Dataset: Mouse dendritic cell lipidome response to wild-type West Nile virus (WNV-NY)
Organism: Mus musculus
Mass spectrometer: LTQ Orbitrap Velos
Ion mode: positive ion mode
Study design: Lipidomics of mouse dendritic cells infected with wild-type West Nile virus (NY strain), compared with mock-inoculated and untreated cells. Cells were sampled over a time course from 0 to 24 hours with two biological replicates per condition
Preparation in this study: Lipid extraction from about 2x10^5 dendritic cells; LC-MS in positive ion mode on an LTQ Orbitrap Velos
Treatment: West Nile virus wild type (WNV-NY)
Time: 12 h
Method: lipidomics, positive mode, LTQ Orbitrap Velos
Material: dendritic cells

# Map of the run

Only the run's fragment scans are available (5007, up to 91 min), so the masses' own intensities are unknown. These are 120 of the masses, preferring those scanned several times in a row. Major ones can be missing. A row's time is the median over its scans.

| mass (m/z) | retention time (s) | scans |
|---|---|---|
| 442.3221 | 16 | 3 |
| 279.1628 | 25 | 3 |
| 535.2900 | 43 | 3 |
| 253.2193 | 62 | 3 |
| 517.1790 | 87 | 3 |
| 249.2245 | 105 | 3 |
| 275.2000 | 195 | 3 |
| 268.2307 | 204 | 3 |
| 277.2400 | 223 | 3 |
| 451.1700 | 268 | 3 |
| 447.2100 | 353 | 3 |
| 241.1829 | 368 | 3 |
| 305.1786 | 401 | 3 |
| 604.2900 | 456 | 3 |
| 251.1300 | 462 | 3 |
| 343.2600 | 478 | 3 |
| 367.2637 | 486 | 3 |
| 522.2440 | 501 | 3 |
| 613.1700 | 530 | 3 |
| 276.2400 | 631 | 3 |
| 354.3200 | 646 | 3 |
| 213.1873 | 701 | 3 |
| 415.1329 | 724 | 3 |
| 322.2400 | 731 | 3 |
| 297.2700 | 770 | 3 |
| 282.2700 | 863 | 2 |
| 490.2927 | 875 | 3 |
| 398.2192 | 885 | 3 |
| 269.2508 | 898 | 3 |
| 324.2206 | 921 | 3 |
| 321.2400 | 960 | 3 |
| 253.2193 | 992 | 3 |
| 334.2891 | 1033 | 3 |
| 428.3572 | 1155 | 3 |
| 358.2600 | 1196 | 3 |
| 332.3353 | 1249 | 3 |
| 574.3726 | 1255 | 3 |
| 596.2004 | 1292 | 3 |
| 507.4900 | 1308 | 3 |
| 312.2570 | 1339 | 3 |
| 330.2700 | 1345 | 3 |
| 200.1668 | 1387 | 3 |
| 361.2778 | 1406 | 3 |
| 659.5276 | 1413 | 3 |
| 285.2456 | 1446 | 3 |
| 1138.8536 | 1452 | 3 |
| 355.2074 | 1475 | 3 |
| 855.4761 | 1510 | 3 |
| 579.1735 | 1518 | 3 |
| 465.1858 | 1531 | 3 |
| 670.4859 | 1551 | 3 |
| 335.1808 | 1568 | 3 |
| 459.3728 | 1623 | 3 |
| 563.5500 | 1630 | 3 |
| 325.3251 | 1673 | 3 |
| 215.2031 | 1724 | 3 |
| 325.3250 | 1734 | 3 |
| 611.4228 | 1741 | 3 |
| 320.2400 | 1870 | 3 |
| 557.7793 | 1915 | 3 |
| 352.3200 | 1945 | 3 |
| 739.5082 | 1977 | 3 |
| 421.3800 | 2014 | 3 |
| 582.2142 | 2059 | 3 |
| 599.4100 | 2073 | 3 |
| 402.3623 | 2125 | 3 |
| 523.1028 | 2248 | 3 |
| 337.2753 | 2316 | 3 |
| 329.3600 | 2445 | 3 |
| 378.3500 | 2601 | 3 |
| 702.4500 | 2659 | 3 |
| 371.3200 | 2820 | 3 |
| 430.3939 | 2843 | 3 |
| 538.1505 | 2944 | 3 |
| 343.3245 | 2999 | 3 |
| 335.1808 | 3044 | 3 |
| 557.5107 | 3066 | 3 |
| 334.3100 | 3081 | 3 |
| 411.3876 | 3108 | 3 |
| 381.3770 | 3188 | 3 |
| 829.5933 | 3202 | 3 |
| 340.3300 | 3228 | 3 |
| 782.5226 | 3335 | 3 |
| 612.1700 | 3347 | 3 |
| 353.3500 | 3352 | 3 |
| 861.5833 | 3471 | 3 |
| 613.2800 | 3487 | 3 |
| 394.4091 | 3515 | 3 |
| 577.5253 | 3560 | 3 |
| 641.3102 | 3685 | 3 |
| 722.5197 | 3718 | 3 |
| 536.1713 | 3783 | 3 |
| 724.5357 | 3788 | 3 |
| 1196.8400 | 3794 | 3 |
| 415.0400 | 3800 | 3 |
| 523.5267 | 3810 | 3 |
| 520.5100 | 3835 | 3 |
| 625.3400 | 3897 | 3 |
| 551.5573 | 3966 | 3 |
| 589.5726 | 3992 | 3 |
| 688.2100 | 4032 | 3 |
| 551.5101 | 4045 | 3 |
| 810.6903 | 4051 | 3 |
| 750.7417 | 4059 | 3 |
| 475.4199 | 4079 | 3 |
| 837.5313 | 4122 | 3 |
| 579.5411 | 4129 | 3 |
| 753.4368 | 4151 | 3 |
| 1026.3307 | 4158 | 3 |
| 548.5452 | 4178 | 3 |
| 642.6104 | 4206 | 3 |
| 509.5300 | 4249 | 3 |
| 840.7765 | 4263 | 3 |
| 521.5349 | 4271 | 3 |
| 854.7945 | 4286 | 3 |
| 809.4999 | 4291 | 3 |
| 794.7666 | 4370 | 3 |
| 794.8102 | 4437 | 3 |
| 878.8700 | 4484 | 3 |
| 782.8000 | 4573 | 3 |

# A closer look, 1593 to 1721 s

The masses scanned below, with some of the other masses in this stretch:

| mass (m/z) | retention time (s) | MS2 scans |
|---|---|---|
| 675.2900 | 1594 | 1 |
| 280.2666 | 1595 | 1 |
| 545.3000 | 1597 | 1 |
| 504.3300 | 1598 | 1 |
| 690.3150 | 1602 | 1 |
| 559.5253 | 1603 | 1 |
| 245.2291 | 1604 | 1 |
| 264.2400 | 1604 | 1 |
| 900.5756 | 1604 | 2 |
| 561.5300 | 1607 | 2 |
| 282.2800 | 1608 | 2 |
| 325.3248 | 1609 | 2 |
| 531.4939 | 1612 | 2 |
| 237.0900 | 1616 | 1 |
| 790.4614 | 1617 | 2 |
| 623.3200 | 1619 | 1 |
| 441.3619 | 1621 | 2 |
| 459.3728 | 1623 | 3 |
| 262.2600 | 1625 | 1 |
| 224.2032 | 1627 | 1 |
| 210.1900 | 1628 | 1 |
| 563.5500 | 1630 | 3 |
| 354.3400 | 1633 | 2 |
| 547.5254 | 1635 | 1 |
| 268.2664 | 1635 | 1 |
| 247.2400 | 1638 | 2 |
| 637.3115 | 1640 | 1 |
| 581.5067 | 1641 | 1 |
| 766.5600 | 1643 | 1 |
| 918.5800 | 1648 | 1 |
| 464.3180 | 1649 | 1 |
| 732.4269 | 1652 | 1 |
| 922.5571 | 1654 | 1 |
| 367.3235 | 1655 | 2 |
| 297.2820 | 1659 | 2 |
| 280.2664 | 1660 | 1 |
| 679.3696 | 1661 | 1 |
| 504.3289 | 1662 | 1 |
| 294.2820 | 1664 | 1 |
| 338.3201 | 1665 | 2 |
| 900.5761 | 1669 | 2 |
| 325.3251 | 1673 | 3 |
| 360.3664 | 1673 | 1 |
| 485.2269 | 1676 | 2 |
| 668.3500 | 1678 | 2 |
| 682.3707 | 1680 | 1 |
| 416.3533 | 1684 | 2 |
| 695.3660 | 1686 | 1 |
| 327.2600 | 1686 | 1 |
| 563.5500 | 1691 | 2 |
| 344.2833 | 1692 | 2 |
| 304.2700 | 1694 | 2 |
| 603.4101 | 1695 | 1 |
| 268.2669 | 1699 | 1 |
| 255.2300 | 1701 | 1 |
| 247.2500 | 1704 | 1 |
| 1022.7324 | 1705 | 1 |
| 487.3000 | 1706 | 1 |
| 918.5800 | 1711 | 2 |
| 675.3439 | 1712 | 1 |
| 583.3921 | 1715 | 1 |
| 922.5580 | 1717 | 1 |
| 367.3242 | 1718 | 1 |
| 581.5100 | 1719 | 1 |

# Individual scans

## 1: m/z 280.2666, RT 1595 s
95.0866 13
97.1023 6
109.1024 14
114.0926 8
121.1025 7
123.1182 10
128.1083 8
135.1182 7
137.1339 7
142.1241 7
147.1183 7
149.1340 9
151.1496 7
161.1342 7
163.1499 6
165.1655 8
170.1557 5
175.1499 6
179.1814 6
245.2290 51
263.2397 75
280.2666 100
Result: Ion formula probably C18H34NO+. Confidence 0.86.
Peak assignments: m/z 280.2666 C18H34NO+ precursor; m/z 263.2397 C18H31O+ (loss of NH3); m/z 245.2290 C18H29+ (loss of H2O + NH3); m/z 179.1814 C13H23+; m/z 170.1557 C10H20NO+; m/z 165.1655 C12H21+; m/z 163.1499 C12H19+; m/z 151.1496 C11H19+; m/z 149.1340 C11H17+; m/z 147.1183 C11H15+; m/z 142.1241 C8H16NO+; m/z 137.1339 C10H17+; m/z 135.1182 C10H15+; m/z 128.1083 C7H14NO+; m/z 123.1182 C9H15+; m/z 121.1025 C9H13+; m/z 114.0926 C6H12NO+; m/z 109.1024 C8H13+; m/z 97.1023 C7H13+; m/z 95.0866 C7H11+

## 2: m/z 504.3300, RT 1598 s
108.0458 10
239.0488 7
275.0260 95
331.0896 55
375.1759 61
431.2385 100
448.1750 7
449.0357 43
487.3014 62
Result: Mass differences fit NH3 to 487.3014. Tentative formulas, best first: C28H46N3O3S+, score 0.22; C31H42N3O3+, score 0.08.

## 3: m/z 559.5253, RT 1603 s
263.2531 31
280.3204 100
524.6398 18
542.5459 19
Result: Ion formula probably C36H67N2O2+. Another ion of the same compound would help confirm this. Some main peaks are unassigned, so the spectrum may be mixed.

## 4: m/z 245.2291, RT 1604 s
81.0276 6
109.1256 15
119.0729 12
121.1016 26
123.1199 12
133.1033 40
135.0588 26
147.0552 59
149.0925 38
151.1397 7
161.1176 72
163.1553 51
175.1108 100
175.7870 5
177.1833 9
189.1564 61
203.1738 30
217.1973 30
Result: Mass differences fit C2H4 to 217.1973. Small ions: 123.1199 C9H15+.

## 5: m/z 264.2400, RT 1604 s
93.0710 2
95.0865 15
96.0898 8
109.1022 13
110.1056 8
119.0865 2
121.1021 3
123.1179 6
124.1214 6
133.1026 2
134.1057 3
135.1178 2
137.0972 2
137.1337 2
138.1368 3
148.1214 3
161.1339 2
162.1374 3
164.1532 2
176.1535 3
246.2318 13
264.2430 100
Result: Mass differences fit H2O to 246.2318.

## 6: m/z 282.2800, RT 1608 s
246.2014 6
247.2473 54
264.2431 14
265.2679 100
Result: The ion is C18H36NO+. This scan alone may not settle the call. Some main peaks are unassigned, so the spectrum may be mixed.

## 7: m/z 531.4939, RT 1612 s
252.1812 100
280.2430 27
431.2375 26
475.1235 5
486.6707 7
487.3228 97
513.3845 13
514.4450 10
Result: Ion formula probably C34H63N2O2+. This scan alone may not settle the call.

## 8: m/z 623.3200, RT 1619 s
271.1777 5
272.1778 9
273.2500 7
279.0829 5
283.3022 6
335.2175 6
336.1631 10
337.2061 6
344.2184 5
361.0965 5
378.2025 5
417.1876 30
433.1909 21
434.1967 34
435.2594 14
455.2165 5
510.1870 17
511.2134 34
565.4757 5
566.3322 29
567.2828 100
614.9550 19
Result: Ion formula probably C33H51O7P2+. What was isolated is the M+2 isotope of that ion.

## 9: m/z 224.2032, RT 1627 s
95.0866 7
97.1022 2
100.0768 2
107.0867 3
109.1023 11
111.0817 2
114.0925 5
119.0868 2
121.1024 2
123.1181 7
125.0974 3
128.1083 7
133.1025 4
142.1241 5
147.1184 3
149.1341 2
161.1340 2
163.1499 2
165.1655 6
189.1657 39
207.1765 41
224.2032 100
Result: A weak lead: FA 14:2 amide, C14H25NO, [M+H]+. Confidence 0.75.
Peak assignments: m/z 224.2032 C14H26NO+ precursor; m/z 207.1765 C14H23O+ (loss of NH3); m/z 189.1657 C14H21+ (loss of H2O + NH3); m/z 165.1655 C12H21+ (loss of C2H5NO); m/z 163.1499 C12H19+ (loss of C2H7NO); m/z 161.1340 C12H17+; m/z 149.1341 C11H17+ (loss of C3H9NO); m/z 147.1184 C11H15+; m/z 142.1241 C8H16NO+ (loss of C6H10); m/z 128.1083 C7H14NO+ (loss of C7H12); m/z 125.0974 C8H13O+ (loss of C6H13N); m/z 123.1181 C9H15+; m/z 121.1024 C9H13+; m/z 119.0868 C9H11+; m/z 114.0925 C6H12NO+; m/z 111.0817 C7H11O+; m/z 109.1023 C8H13+; m/z 107.0867 C8H11+; m/z 100.0768 C5H10NO+; m/z 97.1022 C7H13+; m/z 95.0866 C7H11+

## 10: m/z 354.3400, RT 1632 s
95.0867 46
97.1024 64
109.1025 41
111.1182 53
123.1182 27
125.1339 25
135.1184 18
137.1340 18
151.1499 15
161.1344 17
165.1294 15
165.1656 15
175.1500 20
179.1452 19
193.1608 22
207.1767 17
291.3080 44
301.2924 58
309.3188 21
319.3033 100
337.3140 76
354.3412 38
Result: Likely formula C22H40O2 ([M+NH4]+, ion C22H44NO2+). Confidence 0.84.
Peak assignments: m/z 354.3412 C22H44NO2+ precursor; m/z 337.3140 C22H41O2+ (loss of NH3); m/z 319.3033 C22H39O+ (loss of H2O + NH3); m/z 309.3188 C21H41O+ (loss of CH3NO); m/z 301.2924 C22H37+ (loss of 2 H2O + NH3); m/z 291.3080 C21H39+ (loss of CH5NO2); m/z 193.1608 C13H21O+; m/z 179.1452 C12H19O+; m/z 175.1500 C13H19+; m/z 165.1656 C12H21+; m/z 165.1294 C11H17O+; m/z 161.1344 C12H17+; m/z 151.1499 C11H19+; m/z 137.1340 C10H17+; m/z 135.1184 C10H15+; m/z 125.1339 C9H17+; m/z 123.1182 C9H15+; m/z 111.1182 C8H15+; m/z 109.1025 C8H13+; m/z 97.1024 C7H13+; m/z 95.0867 C7H11+

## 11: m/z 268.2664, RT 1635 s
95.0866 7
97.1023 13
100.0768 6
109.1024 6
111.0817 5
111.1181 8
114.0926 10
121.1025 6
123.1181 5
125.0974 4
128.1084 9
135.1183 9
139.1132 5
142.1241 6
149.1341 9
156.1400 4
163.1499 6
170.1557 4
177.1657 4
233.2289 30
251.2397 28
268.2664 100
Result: Likely the lipid FA 17:1 amide (C17H33NO, [M+H]+). Confidence 0.75.
Peak assignments: m/z 268.2664 C17H34NO+ precursor; m/z 251.2397 C17H31O+ (loss of NH3); m/z 233.2289 C17H29+ (loss of H2O + NH3); m/z 170.1557 C10H20NO+ (loss of C7H14); m/z 156.1400 C9H18NO+; m/z 142.1241 C8H16NO+; m/z 139.1132 C9H15O+; m/z 135.1183 C10H15+; m/z 128.1084 C7H14NO+; m/z 125.0974 C8H13O+; m/z 123.1181 C9H15+; m/z 121.1025 C9H13+; m/z 114.0926 C6H12NO+; m/z 111.1181 C8H15+; m/z 111.0817 C7H11O+; m/z 109.1024 C8H13+; m/z 100.0768 C5H10NO+; m/z 97.1023 C7H13+; m/z 95.0866 C7H11+

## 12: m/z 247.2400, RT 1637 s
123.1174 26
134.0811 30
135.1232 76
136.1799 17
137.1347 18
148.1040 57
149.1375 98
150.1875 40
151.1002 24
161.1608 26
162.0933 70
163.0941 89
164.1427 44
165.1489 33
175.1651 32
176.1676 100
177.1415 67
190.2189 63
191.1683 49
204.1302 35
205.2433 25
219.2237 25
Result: Unassigned.

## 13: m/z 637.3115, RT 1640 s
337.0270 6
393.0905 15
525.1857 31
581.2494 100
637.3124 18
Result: Mass differences fit C4H8 to 581.2494. Tentative formulas, best first: C29H49O15+, score 0.38.

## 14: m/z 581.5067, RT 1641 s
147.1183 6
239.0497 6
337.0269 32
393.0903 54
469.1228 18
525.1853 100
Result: Ion formula probably C36H66N2NaO2+. Another ion of the same compound would help confirm this. Some main peaks are unassigned, so the spectrum may be mixed.

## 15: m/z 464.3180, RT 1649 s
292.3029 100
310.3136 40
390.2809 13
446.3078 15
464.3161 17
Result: Lipid LPE O-18:2 (C23H46NO6P, [M+H]+); chains and positions are not fixed. Confidence 0.95.
Peak assignments: m/z 464.3161 C23H47NO6P+ precursor; m/z 446.3078 C23H45NO5P+ (loss of H2O); m/z 390.2809 C20H41NO4P+ (loss of C3H6O2); m/z 310.3136 C20H40NO+; m/z 292.3029 C20H38N+

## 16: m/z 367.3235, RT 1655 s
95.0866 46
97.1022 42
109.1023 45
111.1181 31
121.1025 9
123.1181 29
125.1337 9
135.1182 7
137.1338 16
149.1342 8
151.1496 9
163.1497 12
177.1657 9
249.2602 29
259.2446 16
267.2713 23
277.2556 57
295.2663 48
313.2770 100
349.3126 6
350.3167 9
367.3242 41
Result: Tentative formulas, best first: C23H43O3+, score 0.84. Under C23H43O3+: fragment formulas: 349.3126 C23H41O2+, 313.2770 C19H37O3+, 295.2663 C19H35O2+, 277.2556 C19H33O+, 267.2713 C18H35O+, 249.2602 C18H33+, 177.1657 C13H21+, 163.1497 C12H19+, 151.1496 C11H19+, 149.1342 C11H17+, 137.1338 C10H17+, 135.1182 C10H15+, 125.1337 C9H17+, 123.1181 C9H15+, 121.1025 C9H13+, 111.1181 C8H15+, 109.1023 C8H13+, 97.1022 C7H13+, 95.0866 C7H11+.

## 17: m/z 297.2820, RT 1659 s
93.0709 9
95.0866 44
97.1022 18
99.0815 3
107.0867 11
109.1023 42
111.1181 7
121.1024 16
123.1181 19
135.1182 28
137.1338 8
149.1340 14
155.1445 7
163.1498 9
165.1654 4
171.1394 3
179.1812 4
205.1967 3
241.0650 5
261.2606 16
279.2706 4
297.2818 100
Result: Likely formula C19H36O2 ([M+H]+, ion C19H37O2+). Confidence 0.84.
Peak assignments: m/z 297.2818 C19H37O2+ precursor; m/z 279.2706 C19H35O+ (loss of H2O); m/z 261.2606 C19H33+ (loss of 2 H2O); m/z 179.1812 C13H23+; m/z 171.1394 C10H19O2+; m/z 165.1654 C12H21+; m/z 163.1498 C12H19+; m/z 155.1445 C10H19O+; m/z 149.1340 C11H17+; m/z 137.1338 C10H17+; m/z 135.1182 C10H15+; m/z 123.1181 C9H15+; m/z 121.1024 C9H13+; m/z 111.1181 C8H15+; m/z 109.1023 C8H13+; m/z 107.0867 C8H11+; m/z 99.0815 C6H11O+; m/z 97.1022 C7H13+; m/z 95.0866 C7H11+; m/z 93.0709 C7H9+

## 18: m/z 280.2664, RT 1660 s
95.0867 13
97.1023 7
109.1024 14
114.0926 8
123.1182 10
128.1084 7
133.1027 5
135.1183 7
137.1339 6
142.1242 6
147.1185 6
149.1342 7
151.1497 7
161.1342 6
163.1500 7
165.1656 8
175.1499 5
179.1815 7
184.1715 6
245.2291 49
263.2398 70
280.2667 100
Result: A weak lead: FA 18:2 amide, C18H33NO, [M+H]+. Confidence 0.64.
Peak assignments: m/z 280.2667 C18H34NO+ precursor; m/z 263.2398 C18H31O+ (loss of NH3); m/z 245.2291 C18H29+ (loss of H2O + NH3); m/z 184.1715 C11H22NO+ (loss of C7H12); m/z 179.1815 C13H23+; m/z 165.1656 C12H21+; m/z 163.1500 C12H19+; m/z 151.1497 C11H19+; m/z 149.1342 C11H17+; m/z 147.1185 C11H15+; m/z 142.1242 C8H16NO+; m/z 137.1339 C10H17+; m/z 135.1183 C10H15+; m/z 133.1027 C10H13+; m/z 128.1084 C7H14NO+; m/z 123.1182 C9H15+; m/z 114.0926 C6H12NO+; m/z 109.1024 C8H13+; m/z 97.1023 C7H13+; m/z 95.0867 C7H11+

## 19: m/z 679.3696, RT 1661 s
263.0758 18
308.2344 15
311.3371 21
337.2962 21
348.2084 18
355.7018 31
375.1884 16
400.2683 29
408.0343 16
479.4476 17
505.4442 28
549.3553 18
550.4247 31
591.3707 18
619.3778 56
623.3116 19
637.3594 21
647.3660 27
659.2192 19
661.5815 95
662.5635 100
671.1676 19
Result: Mass differences fit C2H2O to 637.3594, C4H8 to 623.3116.

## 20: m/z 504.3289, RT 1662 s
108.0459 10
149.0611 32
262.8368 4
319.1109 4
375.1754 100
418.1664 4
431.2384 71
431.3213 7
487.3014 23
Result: Mass differences fit NH3 to 487.3014. Tentative formulas, best first: C31H42N3O3+, score 0.15; C29H47NO4P+, score 0.11.

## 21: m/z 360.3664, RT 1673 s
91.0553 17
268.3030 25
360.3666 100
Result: Cetalkonium, CCCCCCCCCCCCCCCC[N+](C)(C)Cc1ccccc1 or a close isomer (C25H46N, [M]+). Confidence 0.95. Likely class: Benzene and substituted derivatives.
Peak assignments: m/z 360.3666 C25H46N+ precursor; m/z 268.3030 C18H38N+ (loss of C7H8); m/z 91.0553 C7H7+
Structure candidates for C25H46N [M]+, most likely first: Cetalkonium, CCCCCCCCCCCCCCCC[N+](C)(C)Cc1ccccc1, p=46%; none of these, p=54%

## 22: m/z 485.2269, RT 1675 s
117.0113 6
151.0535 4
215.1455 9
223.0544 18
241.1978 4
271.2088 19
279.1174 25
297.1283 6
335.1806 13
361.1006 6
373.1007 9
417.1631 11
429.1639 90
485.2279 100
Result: Mass differences fit C4H8 to 429.1639, C5H8 to 417.1631. Tentative formulas, best first: C32H34ClO2+, score 0.08.

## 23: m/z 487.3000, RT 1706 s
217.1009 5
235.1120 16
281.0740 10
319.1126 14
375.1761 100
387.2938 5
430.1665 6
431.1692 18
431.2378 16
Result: Mass differences fit C4H8 to 431.2378. Tentative formulas, best first: C31H39N2O3+, score 0.11.

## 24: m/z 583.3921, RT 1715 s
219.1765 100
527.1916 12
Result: Ion formula probably C33H51N4O5+. Another ion of the same compound would help confirm this. Confidence 0.56.
Peak assignments: m/z 219.1765 C15H23O+

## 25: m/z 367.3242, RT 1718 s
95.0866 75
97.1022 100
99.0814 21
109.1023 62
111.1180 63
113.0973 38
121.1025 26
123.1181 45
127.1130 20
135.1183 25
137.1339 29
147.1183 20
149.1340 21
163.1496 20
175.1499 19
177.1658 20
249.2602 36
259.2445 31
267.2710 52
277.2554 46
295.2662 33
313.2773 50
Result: Tentative formulas, best first: C23H43O3+, score 0.88. Under C23H43O3+: fragments: 313.2773 C19H37O3+, 295.2662 C19H35O2+, 277.2554 C19H33O+, 267.2710 C18H35O+, 249.2602 C18H33+, 177.1658 C13H21+, 175.1499 C13H19+, 163.1496 C12H19+, 149.1340 C11H17+, 147.1183 C11H15+, 137.1339 C10H17+, 135.1183 C10H15+, 127.1130 C8H15O+, 123.1181 C9H15+, 121.1025 C9H13+, 113.0973 C7H13O+, 111.1180 C8H15+, 109.1023 C8H13+, 99.0814 C6H11O+, 97.1022 C7H13+, 95.0866 C7H11+.

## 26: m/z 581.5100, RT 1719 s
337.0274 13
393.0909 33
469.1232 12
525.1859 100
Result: The ion is C36H66N2NaO2+. Another ion of the same compound would help confirm this.

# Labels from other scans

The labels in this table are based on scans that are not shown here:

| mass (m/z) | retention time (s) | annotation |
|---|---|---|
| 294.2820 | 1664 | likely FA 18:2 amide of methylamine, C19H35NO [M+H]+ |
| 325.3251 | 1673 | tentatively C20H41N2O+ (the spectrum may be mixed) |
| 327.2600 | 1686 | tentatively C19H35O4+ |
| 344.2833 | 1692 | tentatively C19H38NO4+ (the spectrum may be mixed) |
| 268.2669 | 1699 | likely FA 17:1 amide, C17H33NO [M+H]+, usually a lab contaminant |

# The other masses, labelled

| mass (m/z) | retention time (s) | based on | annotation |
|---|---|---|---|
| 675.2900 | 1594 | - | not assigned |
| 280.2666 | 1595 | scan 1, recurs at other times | tentatively C18H34NO+ (perhaps background, or a peak's tail) |
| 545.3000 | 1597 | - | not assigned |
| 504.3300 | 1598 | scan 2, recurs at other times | not assigned (perhaps background, or a peak's tail) |
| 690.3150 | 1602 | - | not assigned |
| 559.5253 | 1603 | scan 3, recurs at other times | tentatively C36H67N2O2+ (the spectrum may be mixed) (perhaps background, or a peak's tail) |
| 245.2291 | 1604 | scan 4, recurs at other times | not assigned (perhaps background, or a peak's tail) |
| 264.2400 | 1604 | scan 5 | not assigned |
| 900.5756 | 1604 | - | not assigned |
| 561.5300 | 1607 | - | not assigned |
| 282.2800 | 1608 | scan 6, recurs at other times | probably C18H36NO+ (the spectrum may be mixed) (perhaps background, or a peak's tail) |
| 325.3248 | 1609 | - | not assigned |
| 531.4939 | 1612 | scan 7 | tentatively C34H63N2O2+ |
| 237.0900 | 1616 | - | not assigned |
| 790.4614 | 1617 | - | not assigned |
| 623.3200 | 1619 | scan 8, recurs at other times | perhaps an isotope peak of C33H51O7P2+ (perhaps background, or a peak's tail) |
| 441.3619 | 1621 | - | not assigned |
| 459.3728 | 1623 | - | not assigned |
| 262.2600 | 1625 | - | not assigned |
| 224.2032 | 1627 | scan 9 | tentatively FA 14:2 amide, C14H25NO [M+H]+ |
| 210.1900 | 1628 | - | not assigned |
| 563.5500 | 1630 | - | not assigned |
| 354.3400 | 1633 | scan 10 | probably C22H40O2 [M+NH4]+ |
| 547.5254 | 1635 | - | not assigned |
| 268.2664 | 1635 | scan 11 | likely FA 17:1 amide, C17H33NO [M+H]+, usually a lab contaminant |
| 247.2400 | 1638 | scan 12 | not assigned |
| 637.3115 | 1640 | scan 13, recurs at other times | not assigned (perhaps background, or a peak's tail) |
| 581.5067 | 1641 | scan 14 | tentatively C36H66N2NaO2+ (the spectrum may be mixed) |
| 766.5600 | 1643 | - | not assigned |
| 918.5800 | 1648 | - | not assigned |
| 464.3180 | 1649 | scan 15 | LPE O-18:2, C23H46NO6P [M+H]+ |
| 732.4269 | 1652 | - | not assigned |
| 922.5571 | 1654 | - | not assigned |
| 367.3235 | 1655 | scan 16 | not assigned |
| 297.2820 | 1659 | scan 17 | probably C19H36O2 [M+H]+ |
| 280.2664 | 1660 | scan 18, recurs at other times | tentatively FA 18:2 amide, C18H33NO [M+H]+ (perhaps background, or a peak's tail) |
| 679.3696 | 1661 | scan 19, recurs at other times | not assigned (perhaps background, or a peak's tail) |
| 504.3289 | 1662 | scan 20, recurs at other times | not assigned (perhaps background, or a peak's tail) |
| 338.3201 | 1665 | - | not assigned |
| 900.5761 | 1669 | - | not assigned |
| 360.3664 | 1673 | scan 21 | Cetalkonium or an isomer, C25H46N [M]+, usually a lab contaminant |
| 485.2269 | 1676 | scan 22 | not assigned |
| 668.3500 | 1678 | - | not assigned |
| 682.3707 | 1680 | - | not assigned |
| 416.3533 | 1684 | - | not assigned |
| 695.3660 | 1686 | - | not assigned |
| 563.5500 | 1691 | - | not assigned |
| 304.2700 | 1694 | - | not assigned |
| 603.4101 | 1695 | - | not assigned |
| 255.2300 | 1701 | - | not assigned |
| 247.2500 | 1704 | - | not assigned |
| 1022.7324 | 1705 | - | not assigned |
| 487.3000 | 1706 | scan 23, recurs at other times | not assigned (perhaps background, or a peak's tail) |
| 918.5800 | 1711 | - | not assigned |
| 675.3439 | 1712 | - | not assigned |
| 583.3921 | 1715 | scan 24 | tentatively C33H51N4O5+ |
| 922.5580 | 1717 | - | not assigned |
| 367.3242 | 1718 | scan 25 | not assigned |
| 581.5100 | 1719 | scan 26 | probably C36H66N2NaO2+ |